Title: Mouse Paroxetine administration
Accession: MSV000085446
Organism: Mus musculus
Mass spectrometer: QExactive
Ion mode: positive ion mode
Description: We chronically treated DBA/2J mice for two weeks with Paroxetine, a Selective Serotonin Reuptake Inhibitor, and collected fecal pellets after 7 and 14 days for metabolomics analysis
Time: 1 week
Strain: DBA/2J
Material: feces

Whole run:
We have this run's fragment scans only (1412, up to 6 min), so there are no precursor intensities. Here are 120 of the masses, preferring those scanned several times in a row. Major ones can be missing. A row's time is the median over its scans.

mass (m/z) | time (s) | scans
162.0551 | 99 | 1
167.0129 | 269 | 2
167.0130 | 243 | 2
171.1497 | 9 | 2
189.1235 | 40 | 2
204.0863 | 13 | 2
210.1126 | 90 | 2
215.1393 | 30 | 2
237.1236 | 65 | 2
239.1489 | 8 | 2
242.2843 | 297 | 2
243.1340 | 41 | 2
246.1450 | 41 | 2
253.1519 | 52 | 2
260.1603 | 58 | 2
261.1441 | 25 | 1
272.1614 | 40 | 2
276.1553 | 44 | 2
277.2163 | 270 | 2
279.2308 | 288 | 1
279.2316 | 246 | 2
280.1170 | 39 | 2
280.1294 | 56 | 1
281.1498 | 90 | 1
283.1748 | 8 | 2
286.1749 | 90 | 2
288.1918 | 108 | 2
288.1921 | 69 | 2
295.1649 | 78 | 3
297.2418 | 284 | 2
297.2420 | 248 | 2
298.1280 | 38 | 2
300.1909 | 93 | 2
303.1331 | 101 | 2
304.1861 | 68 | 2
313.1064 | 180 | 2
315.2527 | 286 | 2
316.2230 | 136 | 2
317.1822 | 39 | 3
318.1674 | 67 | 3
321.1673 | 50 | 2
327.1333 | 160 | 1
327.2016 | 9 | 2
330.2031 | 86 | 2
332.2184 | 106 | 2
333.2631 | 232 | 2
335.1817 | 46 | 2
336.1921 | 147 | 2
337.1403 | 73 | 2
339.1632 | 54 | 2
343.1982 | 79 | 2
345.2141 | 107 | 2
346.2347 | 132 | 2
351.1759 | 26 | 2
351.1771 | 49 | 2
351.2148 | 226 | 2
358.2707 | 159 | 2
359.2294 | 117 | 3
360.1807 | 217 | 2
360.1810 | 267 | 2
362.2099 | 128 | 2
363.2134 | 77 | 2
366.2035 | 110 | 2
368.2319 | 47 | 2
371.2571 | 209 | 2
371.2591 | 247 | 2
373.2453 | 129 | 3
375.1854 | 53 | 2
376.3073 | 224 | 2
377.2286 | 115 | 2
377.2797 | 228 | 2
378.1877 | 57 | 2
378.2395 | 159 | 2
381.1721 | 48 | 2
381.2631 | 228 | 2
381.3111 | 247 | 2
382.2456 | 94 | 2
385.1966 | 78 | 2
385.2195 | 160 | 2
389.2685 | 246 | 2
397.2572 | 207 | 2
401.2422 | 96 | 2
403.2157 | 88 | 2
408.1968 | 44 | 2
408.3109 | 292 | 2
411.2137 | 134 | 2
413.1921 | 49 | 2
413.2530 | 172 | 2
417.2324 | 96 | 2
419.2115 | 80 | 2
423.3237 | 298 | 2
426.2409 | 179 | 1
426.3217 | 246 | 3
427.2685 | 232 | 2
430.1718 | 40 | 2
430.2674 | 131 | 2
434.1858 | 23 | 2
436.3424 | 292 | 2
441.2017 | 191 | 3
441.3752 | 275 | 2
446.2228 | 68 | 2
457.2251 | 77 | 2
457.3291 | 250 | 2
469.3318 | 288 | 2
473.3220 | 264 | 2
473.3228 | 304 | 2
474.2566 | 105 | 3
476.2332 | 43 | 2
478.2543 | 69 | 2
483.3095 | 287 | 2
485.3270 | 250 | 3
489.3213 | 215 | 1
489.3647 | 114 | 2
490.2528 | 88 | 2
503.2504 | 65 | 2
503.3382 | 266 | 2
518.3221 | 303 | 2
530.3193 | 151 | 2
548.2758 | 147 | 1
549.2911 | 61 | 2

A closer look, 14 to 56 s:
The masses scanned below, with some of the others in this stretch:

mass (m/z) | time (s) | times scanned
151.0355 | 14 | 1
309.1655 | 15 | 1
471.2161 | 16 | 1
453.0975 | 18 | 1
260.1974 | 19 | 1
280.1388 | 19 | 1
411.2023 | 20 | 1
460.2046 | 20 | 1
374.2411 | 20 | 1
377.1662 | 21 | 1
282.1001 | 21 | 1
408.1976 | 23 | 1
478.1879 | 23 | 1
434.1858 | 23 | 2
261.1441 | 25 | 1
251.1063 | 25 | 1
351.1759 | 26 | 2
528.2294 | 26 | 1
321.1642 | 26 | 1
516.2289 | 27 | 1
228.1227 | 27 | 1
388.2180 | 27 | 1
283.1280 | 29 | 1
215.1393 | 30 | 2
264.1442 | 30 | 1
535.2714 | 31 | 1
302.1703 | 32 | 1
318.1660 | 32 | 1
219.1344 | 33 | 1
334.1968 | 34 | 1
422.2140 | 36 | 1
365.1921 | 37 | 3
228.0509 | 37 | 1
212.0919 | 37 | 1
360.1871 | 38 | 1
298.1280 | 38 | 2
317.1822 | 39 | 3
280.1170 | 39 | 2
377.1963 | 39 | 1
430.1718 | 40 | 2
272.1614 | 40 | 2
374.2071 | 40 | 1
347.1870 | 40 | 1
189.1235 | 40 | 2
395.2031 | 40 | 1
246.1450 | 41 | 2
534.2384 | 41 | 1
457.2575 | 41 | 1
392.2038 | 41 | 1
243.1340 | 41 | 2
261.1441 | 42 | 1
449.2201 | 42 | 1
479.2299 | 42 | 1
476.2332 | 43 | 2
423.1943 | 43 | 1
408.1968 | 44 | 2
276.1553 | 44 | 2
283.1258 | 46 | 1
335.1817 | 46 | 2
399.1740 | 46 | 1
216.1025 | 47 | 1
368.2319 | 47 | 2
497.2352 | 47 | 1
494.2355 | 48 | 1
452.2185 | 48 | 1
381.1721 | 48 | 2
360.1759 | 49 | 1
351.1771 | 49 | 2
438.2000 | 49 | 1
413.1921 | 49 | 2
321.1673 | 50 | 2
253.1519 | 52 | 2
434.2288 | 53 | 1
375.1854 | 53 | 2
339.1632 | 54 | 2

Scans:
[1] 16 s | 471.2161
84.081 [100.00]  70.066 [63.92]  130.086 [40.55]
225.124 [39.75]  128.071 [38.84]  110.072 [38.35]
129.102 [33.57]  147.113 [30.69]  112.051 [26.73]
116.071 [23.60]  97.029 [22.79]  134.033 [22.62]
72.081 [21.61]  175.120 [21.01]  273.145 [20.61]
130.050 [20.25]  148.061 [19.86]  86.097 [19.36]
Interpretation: Fragments with one fitting formula: 130.050 C5H8NO3+, 116.071 C5H10NO2+, 86.097 C5H12N+, 84.081 C5H10N+, 72.081 C4H10N+, 70.066 C4H8N+. Often a marker: 86.097 (leucine or isoleucine immonium), 84.081 (lysine or pipecolate immonium), 70.066 (proline immonium); isomers are possible.

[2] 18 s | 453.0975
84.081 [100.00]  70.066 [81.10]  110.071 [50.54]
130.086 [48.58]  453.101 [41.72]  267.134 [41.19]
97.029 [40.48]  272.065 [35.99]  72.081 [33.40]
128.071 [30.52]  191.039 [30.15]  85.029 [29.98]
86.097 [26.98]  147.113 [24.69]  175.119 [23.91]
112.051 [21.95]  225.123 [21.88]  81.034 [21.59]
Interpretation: Fragments with one fitting formula: 86.097 C5H12N+, 85.029 C4H5O2+, 84.081 C5H10N+, 72.081 C4H10N+, 70.066 C4H8N+. Often a marker: 86.097 (leucine or isoleucine immonium), 84.081 (lysine or pipecolate immonium), 70.066 (proline immonium); isomers are possible.

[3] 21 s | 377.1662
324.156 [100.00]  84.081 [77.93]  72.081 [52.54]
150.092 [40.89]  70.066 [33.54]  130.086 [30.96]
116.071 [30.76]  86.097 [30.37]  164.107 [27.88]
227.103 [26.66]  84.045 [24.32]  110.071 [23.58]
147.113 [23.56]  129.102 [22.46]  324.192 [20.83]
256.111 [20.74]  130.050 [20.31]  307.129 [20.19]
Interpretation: Fragments with one fitting formula: 130.050 C5H8NO3+, 116.071 C5H10NO2+, 86.097 C5H12N+, 84.081 C5H10N+, 84.045 C4H6NO+, 72.081 C4H10N+, 70.066 C4H8N+. Often a marker: 86.097 (leucine or isoleucine immonium), 84.081 (lysine or pipecolate immonium), 84.045 (glutamate or glutamine fragment); isomers are possible.

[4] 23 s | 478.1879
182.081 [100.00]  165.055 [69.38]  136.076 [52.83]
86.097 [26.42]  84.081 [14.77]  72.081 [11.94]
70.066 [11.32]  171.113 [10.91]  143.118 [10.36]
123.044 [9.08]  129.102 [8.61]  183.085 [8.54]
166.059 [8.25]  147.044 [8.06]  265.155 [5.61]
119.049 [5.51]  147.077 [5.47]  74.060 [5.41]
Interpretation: Likely formula C18H33NO12 ([M+Na]+, ion C18H33NNaO12+). This ion alone may not settle the call.
Fragment ions: 182.081 = C9H12NO3+; 165.055 = C9H9O3+; 147.044 = C9H7O2+; 136.076 = C8H10NO+; 123.044 = C7H7O2+; 119.049 = C8H7O+; 86.097 = C5H12N+; 84.081 = C5H10N+; 74.060 = C3H8NO+; 72.081 = C4H10N+; 70.066 = C4H8N+

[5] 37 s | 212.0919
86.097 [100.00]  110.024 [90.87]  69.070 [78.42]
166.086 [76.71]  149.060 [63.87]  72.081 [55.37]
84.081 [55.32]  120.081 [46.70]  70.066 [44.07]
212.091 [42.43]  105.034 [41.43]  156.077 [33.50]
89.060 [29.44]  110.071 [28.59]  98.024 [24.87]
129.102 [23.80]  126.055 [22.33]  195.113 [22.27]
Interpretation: The ion is C10H14NO4+.
Fragment ions: 212.091 = C10H14NO4+ (precursor); 166.086 = C9H12NO2+ (CH2O2 lost); 149.060 = C9H9O2+ (CH5NO2 lost); 126.055 = C6H8NO2+ (C4H6O2 lost); 110.024 = C5H4NO2+ (C5H10O2 lost); 105.034 = C7H5O+ (C3H9NO3 lost); 98.024 = C4H4NO2+ (C6H10O2 lost); 89.060 = C4H9O2+ (C6H5NO2 lost); 84.081 = C5H10N+ (C5H4O4 lost); 72.081 = C4H10N+ (C6H4O4 lost); 70.066 = C4H8N+ (C6H6O4 lost); 69.070 = C5H9+ (C5H5NO4 lost)

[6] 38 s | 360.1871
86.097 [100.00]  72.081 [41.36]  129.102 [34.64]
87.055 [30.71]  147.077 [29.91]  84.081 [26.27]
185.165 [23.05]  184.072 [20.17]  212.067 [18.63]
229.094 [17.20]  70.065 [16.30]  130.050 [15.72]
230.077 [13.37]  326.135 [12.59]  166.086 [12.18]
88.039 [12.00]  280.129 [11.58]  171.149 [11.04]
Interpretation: Likely formula C14H25N5O6 ([M+H]+, ion C14H26N5O6+). A better scan would help confirm this.
Candidates for C14H25N5O6 [M+H]+, with the chance of each: Asn-Asn-Ile, CCC(C)C(NC(=O)C(CC(N)=O)NC(=O)C(N)CC(N)=O)C(=O)O, p=0.17; Asn-Asn-Leu, CC(C)CC(NC(=O)C(CC(N)=O)NC(=O)C(N)CC(N)=O)C(=O)O, p=0.05; something else, p=0.78
Fragment ions: 280.129 = C13H18N3O4+; 230.077 = C8H12N3O5+ (C6H14N2O lost); 229.094 = C8H13N4O4+ (C6H13NO2 lost); 212.067 = C8H10N3O4+ (C6H16N2O2 lost); 185.165 = C10H21N2O+ (C4H5N3O5 lost); 184.072 = C7H10N3O3+ (C7H16N2O3 lost); 171.149 = C9H19N2O+ (C5H7N3O5 lost); 166.086 = C9H12NO2+ (C5H14N4O4 lost); 147.077 = C5H11N2O3+; 130.050 = C5H8NO3+; 88.039 = C3H6NO2+; 87.055 = C3H7N2O+; 86.097 = C5H12N+; 84.081 = C5H10N+; 72.081 = C4H10N+; 70.065 = C4H8N+

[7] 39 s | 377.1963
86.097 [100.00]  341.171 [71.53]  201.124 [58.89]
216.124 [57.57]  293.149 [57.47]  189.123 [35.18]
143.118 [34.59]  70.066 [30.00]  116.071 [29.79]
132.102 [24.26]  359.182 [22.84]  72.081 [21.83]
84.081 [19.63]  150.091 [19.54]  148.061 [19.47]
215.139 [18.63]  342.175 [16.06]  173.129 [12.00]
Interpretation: Fragments with one fitting formula: 116.071 C5H10NO2+, 86.097 C5H12N+, 84.081 C5H10N+, 72.081 C4H10N+, 70.066 C4H8N+. Often a marker: 86.097 (leucine or isoleucine immonium), 84.081 (lysine or pipecolate immonium), 70.066 (proline immonium); isomers are possible.

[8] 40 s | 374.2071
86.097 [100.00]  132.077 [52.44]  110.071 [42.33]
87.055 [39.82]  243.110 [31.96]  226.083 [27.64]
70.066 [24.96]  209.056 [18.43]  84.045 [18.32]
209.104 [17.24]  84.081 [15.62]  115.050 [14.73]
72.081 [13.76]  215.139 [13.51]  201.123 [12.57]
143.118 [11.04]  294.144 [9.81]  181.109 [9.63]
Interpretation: Formula candidates: C20H28N3O4+, score 0.83. The first would be C20H27N3O4 as [M+H]+. Under C20H28N3O4+: assigned ions: 294.144 C14H20N3O4+, 226.083 C9H12N3O4+, 215.139 C10H19N2O3+, 209.056 C9H9N2O4+, 201.123 C9H17N2O3+, 143.118 C7H15N2O+, 132.077 C4H10N3O2+, 115.050 C4H7N2O2+, 110.071 C5H8N3+, 87.055 C3H7N2O+, 86.097 C5H12N+, 84.081 C5H10N+, 84.045 C4H6NO+, 72.081 C4H10N+, 70.066 C4H8N+.

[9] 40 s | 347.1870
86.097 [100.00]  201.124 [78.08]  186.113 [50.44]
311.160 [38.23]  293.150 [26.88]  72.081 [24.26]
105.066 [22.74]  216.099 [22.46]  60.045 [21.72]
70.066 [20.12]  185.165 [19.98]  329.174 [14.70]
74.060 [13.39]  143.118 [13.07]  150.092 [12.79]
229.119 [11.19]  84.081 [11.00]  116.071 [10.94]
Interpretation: Fragments with one fitting formula: 116.071 C5H10NO2+, 86.097 C5H12N+, 84.081 C5H10N+, 74.060 C3H8NO+, 72.081 C4H10N+, 70.066 C4H8N+, 60.045 C2H6NO+. Often a marker: 86.097 (leucine or isoleucine immonium), 70.066 (proline immonium); isomers are possible.

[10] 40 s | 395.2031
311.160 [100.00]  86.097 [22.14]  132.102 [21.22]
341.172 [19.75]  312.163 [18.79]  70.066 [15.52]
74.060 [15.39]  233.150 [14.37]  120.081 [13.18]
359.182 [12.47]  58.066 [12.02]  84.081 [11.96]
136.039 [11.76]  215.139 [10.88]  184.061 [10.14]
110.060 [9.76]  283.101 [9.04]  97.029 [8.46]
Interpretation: Likely formula C16H30N2O9 ([M+H]+, ion C16H31N2O9+). Likely class: Carboxylic acids and derivatives.
Fragment ions: 359.182 = C16H27N2O7+ (2 H2O lost); 341.172 = C16H25N2O6+ (3 H2O lost); 311.160 = C15H23N2O5+; 283.101 = C10H19O9+ (C6H12N2 lost); 233.150 = C10H21N2O4+ (C6H10O5 lost); 215.139 = C10H19N2O3+ (C6H12O6 lost); 184.061 = C8H10NO4+; 136.039 = C7H6NO2+; 132.102 = C6H14NO2+; 110.060 = C6H8NO+; 97.029 = C5H5O2+; 86.097 = C5H12N+; 84.081 = C5H10N+; 74.060 = C3H8NO+; 70.066 = C4H8N+; 58.066 = C3H8N+

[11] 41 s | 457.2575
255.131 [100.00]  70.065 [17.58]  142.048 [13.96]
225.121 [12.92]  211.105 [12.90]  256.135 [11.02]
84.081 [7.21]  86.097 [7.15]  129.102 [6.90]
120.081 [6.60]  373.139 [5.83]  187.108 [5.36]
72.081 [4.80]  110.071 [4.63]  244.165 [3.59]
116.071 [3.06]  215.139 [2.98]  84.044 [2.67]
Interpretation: Fragments with one fitting formula: 86.097 C5H12N+, 84.081 C5H10N+, 70.065 C4H8N+. Often a marker: 70.065 (proline immonium); isomers are possible.

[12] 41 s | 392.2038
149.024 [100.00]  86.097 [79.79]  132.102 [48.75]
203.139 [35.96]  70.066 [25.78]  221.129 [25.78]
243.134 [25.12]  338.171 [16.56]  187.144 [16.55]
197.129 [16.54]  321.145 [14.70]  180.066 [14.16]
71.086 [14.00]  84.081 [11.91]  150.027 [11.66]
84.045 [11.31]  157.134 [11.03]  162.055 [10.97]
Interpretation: Best ion formula, uncertain: C16H30N3O8+. This ion alone may not settle the call.
Fragment ions: 338.171 = C16H24N3O5+ (3 H2O lost); 321.145 = C16H21N2O5+; 243.134 = C11H19N2O4+ (C5H11NO4 lost); 203.139 = C9H19N2O3+ (C7H11NO5 lost); 197.129 = C10H17N2O2+ (C6H13NO6 lost); 187.144 = C9H19N2O2+; 180.066 = C9H10NO3+; 162.055 = C9H8NO2+; 157.134 = C8H17N2O+; 149.024 = C8H5O3+; 132.102 = C6H14NO2+; 86.097 = C5H12N+; 84.081 = C5H10N+; 84.045 = C4H6NO+; 71.086 = C5H11+; 70.066 = C4H8N+

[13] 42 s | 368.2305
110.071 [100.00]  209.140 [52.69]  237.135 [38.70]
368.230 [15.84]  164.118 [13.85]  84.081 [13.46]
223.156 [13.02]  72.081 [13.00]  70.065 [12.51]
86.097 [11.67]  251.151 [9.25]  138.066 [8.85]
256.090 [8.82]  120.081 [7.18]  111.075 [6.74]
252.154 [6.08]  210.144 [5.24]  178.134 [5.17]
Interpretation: Likely formula C17H29N5O4 ([M+H]+, ion C17H30N5O4+).
Candidates for C17H29N5O4 [M+H]+, with the chance of each: CCC(C)C(NC(=O)C(NC(=O)C(N)Cc1cnc[nH]1)C(C)C)C(=O)O, p=0.17; CC(C)CC(NC(=O)C(NC(=O)C(N)Cc1cnc[nH]1)C(C)C)C(=O)O, p=0.06; something else, p=0.77
Fragment ions: 368.230 = C17H30N5O4+ (precursor); 251.151 = C12H19N4O2+ (C5H11NO2 lost); 237.135 = C11H17N4O2+ (C6H13NO2 lost); 223.156 = C11H19N4O+ (C6H11NO3 lost); 209.140 = C10H17N4O+ (C7H13NO3 lost); 178.134 = C10H16N3+ (C7H14N2O4 lost); 164.118 = C9H14N3+; 138.066 = C6H8N3O+; 110.071 = C5H8N3+; 86.097 = C5H12N+; 84.081 = C5H10N+; 72.081 = C4H10N+; 70.065 = C4H8N+

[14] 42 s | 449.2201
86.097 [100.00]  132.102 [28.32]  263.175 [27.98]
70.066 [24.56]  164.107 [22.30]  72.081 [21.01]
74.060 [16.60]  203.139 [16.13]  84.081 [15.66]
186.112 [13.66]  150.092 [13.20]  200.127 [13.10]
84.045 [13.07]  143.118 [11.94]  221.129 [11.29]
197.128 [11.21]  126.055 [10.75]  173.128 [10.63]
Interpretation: Fragments with one fitting formula: 86.097 C5H12N+, 84.081 C5H10N+, 84.045 C4H6NO+, 74.060 C3H8NO+, 72.081 C4H10N+, 70.066 C4H8N+. Often a marker: 86.097 (leucine or isoleucine immonium), 84.081 (lysine or pipecolate immonium), 70.066 (proline immonium); isomers are possible.

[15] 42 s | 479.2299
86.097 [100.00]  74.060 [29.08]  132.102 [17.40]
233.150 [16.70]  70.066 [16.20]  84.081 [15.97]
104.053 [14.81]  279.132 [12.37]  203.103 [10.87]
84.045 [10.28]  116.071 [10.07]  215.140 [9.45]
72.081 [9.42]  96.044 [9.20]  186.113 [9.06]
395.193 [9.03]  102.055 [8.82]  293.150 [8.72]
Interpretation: Fragments with one fitting formula: 116.071 C5H10NO2+, 102.055 C4H8NO2+, 86.097 C5H12N+, 84.081 C5H10N+, 84.045 C4H6NO+, 74.060 C3H8NO+, 72.081 C4H10N+, 70.066 C4H8N+. Often a marker: 86.097 (leucine or isoleucine immonium), 84.081 (lysine or pipecolate immonium), 70.066 (proline immonium); isomers are possible.

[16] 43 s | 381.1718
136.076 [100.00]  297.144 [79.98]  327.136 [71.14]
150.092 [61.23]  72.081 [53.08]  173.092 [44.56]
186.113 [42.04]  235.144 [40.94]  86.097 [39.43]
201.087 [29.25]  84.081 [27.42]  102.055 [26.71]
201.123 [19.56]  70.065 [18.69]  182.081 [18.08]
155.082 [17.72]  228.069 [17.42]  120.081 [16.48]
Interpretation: Fragments with one fitting formula: 102.055 C4H8NO2+, 86.097 C5H12N+, 84.081 C5H10N+, 72.081 C4H10N+, 70.065 C4H8N+. Often a marker: 86.097 (leucine or isoleucine immonium), 84.081 (lysine or pipecolate immonium), 70.065 (proline immonium); isomers are possible.

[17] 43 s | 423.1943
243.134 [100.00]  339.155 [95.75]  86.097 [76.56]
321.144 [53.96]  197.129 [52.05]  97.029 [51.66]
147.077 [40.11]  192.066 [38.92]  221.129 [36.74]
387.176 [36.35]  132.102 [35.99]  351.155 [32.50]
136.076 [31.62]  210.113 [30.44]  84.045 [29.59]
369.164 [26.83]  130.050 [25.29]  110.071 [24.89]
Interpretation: Likely formula C17H30N2O10 ([M+H]+, ion C17H31N2O10+).
Candidates for C17H30N2O10 [M+H]+, with the chance of each: CC(C)CC(NC(=O)C(CCC(=O)O)NCC(=O)C(O)C(O)C(O)CO)C(=O)O (in silico), p=0.06; N-Fructosyl isoleucylglutamate, CCC(C)C(NCC1(O)OCC(O)C(O)C1O)C(=O)NC(CCC(=O)O)C(=O)O, p=0.05; something else, p=0.89
Fragment ions: 387.176 = C17H27N2O8+ (2 H2O lost); 369.164 = C17H25N2O7+ (3 H2O lost); 351.155 = C17H23N2O6+; 339.155 = C16H23N2O6+; 321.144 = C16H21N2O5+; 243.134 = C11H19N2O4+ (C6H12O6 lost); 221.129 = C12H17N2O2+; 210.113 = C11H16NO3+; 197.129 = C10H17N2O2+; 192.066 = C10H10NO3+; 147.077 = C5H11N2O3+; 136.076 = C8H10NO+; 132.102 = C6H14NO2+; 130.050 = C5H8NO3+; 97.029 = C5H5O2+; 86.097 = C5H12N+; 84.045 = C4H6NO+

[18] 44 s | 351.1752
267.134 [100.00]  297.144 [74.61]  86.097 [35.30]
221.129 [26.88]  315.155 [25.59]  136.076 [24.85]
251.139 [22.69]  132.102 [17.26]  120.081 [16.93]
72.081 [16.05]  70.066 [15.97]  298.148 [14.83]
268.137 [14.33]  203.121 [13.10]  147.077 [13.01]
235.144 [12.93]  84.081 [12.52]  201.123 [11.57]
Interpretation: Likely formula C14H26N2O8 ([M+H]+, ion C14H27N2O8+).
Candidates for C14H26N2O8 [M+H]+, with the chance of each: CC(C)CC(NC(=O)CNCC(=O)C(O)C(O)C(O)CO)C(=O)O (in silico), p=0.10; CCC(C)C(NC(=O)CNCC(=O)C(O)C(O)C(O)CO)C(=O)O (in silico), p=0.03; something else, p=0.87
Fragment ions: 315.155 = C14H23N2O6+ (2 H2O lost); 297.144 = C14H21N2O5+ (3 H2O lost); 267.134 = C13H19N2O4+; 251.139 = C13H19N2O3+; 235.144 = C13H19N2O2+; 221.129 = C12H17N2O2+; 201.123 = C9H17N2O3+ (C5H10O5 lost); 147.077 = C5H11N2O3+; 136.076 = C8H10NO+; 132.102 = C6H14NO2+; 86.097 = C5H12N+; 84.081 = C5H10N+; 72.081 = C4H10N+; 70.066 = C4H8N+

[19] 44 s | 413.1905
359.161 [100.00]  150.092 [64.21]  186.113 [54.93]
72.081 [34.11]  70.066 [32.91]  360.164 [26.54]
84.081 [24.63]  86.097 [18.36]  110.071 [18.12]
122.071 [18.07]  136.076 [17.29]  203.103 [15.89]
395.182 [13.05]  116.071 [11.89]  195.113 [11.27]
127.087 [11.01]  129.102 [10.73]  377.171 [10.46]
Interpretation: Formula candidates: C19H29N2O8+, score 0.34. Mass differences fit 2 H2O to 377.171, 3 H2O to 359.161. Fragments with one fitting formula: 116.071 C5H10NO2+, 86.097 C5H12N+, 84.081 C5H10N+, 72.081 C4H10N+, 70.066 C4H8N+. Often a marker: 86.097 (leucine or isoleucine immonium), 84.081 (lysine or pipecolate immonium), 70.066 (proline immonium); isomers are possible.

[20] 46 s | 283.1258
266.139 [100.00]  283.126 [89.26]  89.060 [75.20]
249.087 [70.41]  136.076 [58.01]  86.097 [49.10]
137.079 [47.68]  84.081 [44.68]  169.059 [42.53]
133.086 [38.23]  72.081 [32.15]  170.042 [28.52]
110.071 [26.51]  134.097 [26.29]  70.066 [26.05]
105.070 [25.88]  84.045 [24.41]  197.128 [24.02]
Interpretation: Likely formula C11H20N2O5 ([M+Na]+, ion C11H20N2NaO5+).
Fragment ions: 283.126 = C11H20N2NaO5+ (precursor); 197.128 = C10H17N2O2+ (CH3NaO3 lost); 170.042 = C5H9NNaO4+ (C6H11NO lost); 169.059 = C5H10N2NaO3+ (C6H10O2 lost); 136.076 = C8H10NO+; 134.097 = C9H12N+; 133.086 = C6H13O3+ (C5H7N2NaO2 lost); 105.070 = C8H9+; 89.060 = C4H9O2+ (C7H11N2NaO3 lost); 86.097 = C5H12N+ (C6H8NNaO5 lost); 84.081 = C5H10N+ (C6H10NNaO5 lost); 84.045 = C4H6NO+ (C7H14NNaO4 lost); 72.081 = C4H10N+; 70.066 = C4H8N+

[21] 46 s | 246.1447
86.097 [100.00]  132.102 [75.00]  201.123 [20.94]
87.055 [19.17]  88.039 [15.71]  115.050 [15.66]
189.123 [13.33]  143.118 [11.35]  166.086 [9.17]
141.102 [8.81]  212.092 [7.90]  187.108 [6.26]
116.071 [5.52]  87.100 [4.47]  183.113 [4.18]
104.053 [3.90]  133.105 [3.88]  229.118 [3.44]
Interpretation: Likely formula C10H19N3O4 ([M+H]+, ion C10H20N3O4+).
Candidates for C10H19N3O4 [M+H]+, with the chance of each: Asn-Leu, CC(C)CC(NC(=O)C(N)CC(N)=O)C(=O)O, p=0.12; Asparaginyl-Isoleucine, CCC(C)C(NC(=O)C(N)CC(N)=O)C(=O)O, p=0.04; something else, p=0.84
Fragment ions: 201.123 = C9H17N2O3+ (CH3NO lost); 189.123 = C8H17N2O3+ (C2H3NO lost); 187.108 = C8H15N2O3+ (C2H5NO lost); 183.113 = C9H15N2O2+ (CH5NO2 lost); 166.086 = C9H12NO2+; 143.118 = C7H15N2O+ (C3H5NO3 lost); 141.102 = C7H13N2O+ (C3H7NO3 lost); 132.102 = C6H14NO2+ (C4H6N2O2 lost); 116.071 = C5H10NO2+ (C5H10N2O2 lost); 115.050 = C4H7N2O2+ (C6H13NO2 lost); 88.039 = C3H6NO2+ (C7H14N2O2 lost); 87.055 = C3H7N2O+ (C7H13NO3 lost); 86.097 = C5H12N+ (C5H8N2O4 lost)

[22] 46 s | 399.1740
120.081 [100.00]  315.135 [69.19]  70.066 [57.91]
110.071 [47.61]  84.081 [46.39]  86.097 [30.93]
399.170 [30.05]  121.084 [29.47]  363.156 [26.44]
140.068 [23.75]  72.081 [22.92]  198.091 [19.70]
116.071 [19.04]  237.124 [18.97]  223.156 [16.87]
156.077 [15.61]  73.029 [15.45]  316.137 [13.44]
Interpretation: Fragments with one fitting formula: 116.071 C5H10NO2+, 86.097 C5H12N+, 84.081 C5H10N+, 73.029 C3H5O2+, 72.081 C4H10N+, 70.066 C4H8N+. Often a marker: 86.097 (leucine or isoleucine immonium), 84.081 (lysine or pipecolate immonium), 70.066 (proline immonium); isomers are possible.

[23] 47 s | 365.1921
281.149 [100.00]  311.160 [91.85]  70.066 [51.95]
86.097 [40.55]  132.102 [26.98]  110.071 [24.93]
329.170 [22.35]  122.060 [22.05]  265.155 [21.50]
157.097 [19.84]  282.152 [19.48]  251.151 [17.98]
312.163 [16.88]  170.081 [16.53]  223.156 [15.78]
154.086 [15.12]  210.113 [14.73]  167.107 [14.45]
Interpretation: Likely formula C15H28N2O8 ([M+H]+, ion C15H29N2O8+).
Fragment ions: 329.170 = C15H25N2O6+ (2 H2O lost); 311.160 = C15H23N2O5+ (3 H2O lost); 281.149 = C14H21N2O4+; 265.155 = C14H21N2O3+; 251.151 = C11H23O6+ (C4H6N2O2 lost); 223.156 = C13H21NO2+•; 170.081 = C8H12NO3+ (C7H17NO5 lost); 167.107 = C10H15O2+ (C5H14N2O6 lost); 157.097 = C7H13N2O2+; 154.086 = C8H12NO2+; 132.102 = C6H14NO2+; 122.060 = C7H8NO+; 86.097 = C5H12N+; 70.066 = C4H8N+

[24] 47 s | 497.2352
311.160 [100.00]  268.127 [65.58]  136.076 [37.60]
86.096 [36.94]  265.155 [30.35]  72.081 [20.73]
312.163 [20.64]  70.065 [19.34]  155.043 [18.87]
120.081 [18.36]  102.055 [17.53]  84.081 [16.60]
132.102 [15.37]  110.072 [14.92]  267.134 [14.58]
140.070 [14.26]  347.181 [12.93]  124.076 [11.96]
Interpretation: Fragments with one fitting formula: 102.055 C4H8NO2+, 86.096 C5H12N+, 84.081 C5H10N+, 72.081 C4H10N+, 70.065 C4H8N+. Often a marker: 86.096 (leucine or isoleucine immonium), 84.081 (lysine or pipecolate immonium), 70.065 (proline immonium); isomers are possible.

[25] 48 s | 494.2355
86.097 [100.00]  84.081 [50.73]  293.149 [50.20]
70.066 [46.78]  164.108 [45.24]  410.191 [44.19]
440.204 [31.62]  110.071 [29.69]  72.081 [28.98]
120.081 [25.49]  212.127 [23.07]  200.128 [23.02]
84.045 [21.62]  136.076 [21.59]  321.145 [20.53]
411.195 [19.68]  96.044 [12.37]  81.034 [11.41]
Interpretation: Mass differences fit 3 H2O to 440.204. Fragments with one fitting formula: 164.108 C10H14NO+, 86.097 C5H12N+, 84.081 C5H10N+, 84.045 C4H6NO+, 72.081 C4H10N+, 70.066 C4H8N+. Often a marker: 86.097 (leucine or isoleucine immonium), 84.081 (lysine or pipecolate immonium), 84.045 (glutamate or glutamine fragment); isomers are possible.

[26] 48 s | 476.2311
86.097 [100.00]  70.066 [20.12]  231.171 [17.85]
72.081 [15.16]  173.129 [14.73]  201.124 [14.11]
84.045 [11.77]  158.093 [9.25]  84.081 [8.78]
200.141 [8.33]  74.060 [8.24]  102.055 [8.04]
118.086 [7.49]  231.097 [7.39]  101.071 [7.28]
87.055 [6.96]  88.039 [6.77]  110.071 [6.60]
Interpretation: Formula candidates: C26H35KN3O3+, score 0.69. The first would be C26H35N3O3 as [M+K]+. Under C26H35KN3O3+: fragments: 231.171 C11H23N2O3+, 201.124 C9H17N2O3+, 173.129 C8H17N2O2+, 158.093 C6H12N3O2+, 118.086 C5H12NO2+, 110.071 C5H8N3+, 102.055 C4H8NO2+, 101.071 C4H9N2O+, 88.039 C3H6NO2+, 87.055 C3H7N2O+, 86.097 C5H12N+, 84.081 C5H10N+, 84.045 C4H6NO+, 74.060 C3H8NO+, 72.081 C4H10N+, 70.066 C4H8N+.

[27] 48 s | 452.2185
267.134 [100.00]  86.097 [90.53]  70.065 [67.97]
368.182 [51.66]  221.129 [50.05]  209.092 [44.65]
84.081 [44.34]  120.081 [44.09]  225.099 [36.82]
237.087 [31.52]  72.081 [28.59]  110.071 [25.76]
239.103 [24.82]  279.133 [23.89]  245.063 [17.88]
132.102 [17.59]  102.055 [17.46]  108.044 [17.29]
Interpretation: Fragments with one fitting formula: 102.055 C4H8NO2+, 86.097 C5H12N+, 84.081 C5H10N+, 72.081 C4H10N+, 70.065 C4H8N+. Often a marker: 86.097 (leucine or isoleucine immonium), 84.081 (lysine or pipecolate immonium), 70.065 (proline immonium); isomers are possible.

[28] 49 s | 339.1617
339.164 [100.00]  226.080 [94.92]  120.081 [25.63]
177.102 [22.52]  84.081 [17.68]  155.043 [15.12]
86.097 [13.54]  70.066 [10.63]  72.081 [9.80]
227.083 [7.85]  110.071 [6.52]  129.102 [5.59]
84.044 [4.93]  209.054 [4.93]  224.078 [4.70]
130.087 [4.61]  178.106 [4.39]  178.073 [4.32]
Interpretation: Best ion formula, uncertain: C13H24N4NaO5+. A better scan would help confirm this.
Fragment ions: 339.164 = C13H24N4NaO5+ (precursor); 226.080 = C7H13N3NaO4+ (C6H11NO lost); 209.054 = C7H10N2NaO4+ (C6H14N2O lost); 177.102 = C10H13N2O+; 155.043 = C4H8N2NaO3+ (C9H16N2O2 lost); 130.087 = C6H12NO2+; 110.071 = C5H8N3+; 86.097 = C5H12N+; 84.081 = C5H10N+; 84.044 = C4H6NO+; 72.081 = C4H10N+; 70.066 = C4H8N+

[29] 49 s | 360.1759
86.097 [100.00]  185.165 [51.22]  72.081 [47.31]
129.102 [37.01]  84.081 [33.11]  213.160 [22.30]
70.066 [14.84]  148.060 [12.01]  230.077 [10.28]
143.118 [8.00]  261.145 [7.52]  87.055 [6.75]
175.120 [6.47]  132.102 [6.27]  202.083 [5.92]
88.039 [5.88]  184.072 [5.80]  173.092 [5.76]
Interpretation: Best ion formula, uncertain: C15H26N3O7+.
Fragment ions: 261.145 = C11H21N2O5+ (C4H5NO2 lost); 230.077 = C8H12N3O5+ (C7H14O2 lost); 213.160 = C11H21N2O2+ (C4H5NO5 lost); 202.083 = C7H12N3O4+ (C8H14O3 lost); 185.165 = C10H21N2O+ (C5H5NO6 lost); 173.092 = C7H13N2O3+ (C8H13NO4 lost); 148.060 = C5H10NO4+; 143.118 = C7H15N2O+; 132.102 = C6H14NO2+; 88.039 = C3H6NO2+; 87.055 = C3H7N2O+; 86.097 = C5H12N+; 84.081 = C5H10N+; 72.081 = C4H10N+; 70.066 = C4H8N+

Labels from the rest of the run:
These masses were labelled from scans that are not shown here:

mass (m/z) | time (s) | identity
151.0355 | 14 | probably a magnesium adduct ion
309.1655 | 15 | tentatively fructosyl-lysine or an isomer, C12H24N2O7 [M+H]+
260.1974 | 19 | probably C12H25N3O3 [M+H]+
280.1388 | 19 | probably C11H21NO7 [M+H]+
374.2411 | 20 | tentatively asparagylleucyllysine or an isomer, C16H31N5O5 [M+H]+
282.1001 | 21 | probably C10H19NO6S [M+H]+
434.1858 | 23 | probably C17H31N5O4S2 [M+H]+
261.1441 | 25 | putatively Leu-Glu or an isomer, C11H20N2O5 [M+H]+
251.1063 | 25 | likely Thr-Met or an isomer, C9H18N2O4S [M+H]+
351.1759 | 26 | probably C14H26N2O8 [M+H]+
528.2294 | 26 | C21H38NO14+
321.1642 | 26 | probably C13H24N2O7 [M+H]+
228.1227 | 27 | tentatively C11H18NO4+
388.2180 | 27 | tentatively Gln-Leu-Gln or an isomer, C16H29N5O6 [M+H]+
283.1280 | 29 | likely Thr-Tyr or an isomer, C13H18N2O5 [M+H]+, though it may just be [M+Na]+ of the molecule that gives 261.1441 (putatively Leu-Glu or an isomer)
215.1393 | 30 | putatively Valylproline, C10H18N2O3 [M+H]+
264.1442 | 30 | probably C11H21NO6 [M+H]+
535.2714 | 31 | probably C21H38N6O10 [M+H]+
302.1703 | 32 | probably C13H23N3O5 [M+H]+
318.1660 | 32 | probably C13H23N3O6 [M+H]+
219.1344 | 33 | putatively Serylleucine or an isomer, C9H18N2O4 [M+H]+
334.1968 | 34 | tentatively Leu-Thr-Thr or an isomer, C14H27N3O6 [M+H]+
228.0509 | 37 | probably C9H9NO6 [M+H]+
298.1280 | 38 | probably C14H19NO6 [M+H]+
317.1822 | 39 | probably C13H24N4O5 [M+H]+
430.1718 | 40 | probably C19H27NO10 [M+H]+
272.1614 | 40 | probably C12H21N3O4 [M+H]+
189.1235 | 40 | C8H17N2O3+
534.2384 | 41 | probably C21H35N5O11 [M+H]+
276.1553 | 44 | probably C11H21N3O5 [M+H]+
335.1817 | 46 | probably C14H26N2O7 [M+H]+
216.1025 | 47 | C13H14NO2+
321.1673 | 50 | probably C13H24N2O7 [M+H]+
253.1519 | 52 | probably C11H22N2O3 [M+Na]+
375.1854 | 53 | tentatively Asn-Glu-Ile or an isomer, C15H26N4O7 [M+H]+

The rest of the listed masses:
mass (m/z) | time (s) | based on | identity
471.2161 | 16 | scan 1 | not assigned
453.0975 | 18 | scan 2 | not assigned
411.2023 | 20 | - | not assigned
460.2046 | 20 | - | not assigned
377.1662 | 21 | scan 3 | not assigned
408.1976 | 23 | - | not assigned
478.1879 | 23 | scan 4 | probably C18H33NO12 [M+Na]+
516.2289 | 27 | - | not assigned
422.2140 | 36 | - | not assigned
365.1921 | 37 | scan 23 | probably C15H28N2O8 [M+H]+
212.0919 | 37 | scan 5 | C10H14NO4+
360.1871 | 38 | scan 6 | probably C14H25N5O6 [M+H]+
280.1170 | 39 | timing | probably [M+H-H2O]+ of the molecule that gives 298.1280 (C14H19NO6)
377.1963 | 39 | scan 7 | not assigned
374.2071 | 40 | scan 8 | not assigned
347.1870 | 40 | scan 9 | not assigned
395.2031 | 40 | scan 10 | probably C16H30N2O9 [M+H]+
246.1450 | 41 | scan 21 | probably C10H19N3O4 [M+H]+
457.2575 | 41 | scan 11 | not assigned
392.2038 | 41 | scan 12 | tentatively C16H30N3O8+
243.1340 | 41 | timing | probably [M+H-H2O]+ of the molecule that gives 283.1258 (C11H20N2O5)
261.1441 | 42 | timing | probably [M+H]+ of the molecule that gives 283.1258 (C11H20N2O5)
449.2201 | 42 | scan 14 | not assigned
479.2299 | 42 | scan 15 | not assigned
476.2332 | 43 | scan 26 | not assigned
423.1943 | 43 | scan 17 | probably C17H30N2O10 [M+H]+
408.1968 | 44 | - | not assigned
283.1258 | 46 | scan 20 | probably C11H20N2O5 [M+Na]+
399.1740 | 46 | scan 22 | not assigned
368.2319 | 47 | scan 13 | probably C17H29N5O4 [M+H]+
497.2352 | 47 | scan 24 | not assigned
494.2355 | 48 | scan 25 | not assigned
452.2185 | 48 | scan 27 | not assigned
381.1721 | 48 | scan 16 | not assigned
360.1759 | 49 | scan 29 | tentatively C15H26N3O7+
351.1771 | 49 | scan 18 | probably C14H26N2O8 [M+H]+
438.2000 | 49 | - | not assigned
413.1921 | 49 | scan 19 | not assigned
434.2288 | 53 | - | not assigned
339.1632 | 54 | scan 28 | tentatively C13H24N4NaO5+

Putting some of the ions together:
- At 38 s, 2 masses probably come from one molecule, C14H19NO6: 298.1280 [M+H]+ and 280.1170 [M+H-H2O]+.
- At 46 s, 3 masses probably come from one molecule, C11H20N2O5: 283.1258 [M+Na]+, 261.1441 [M+H]+ and 243.1340 [M+H-H2O]+.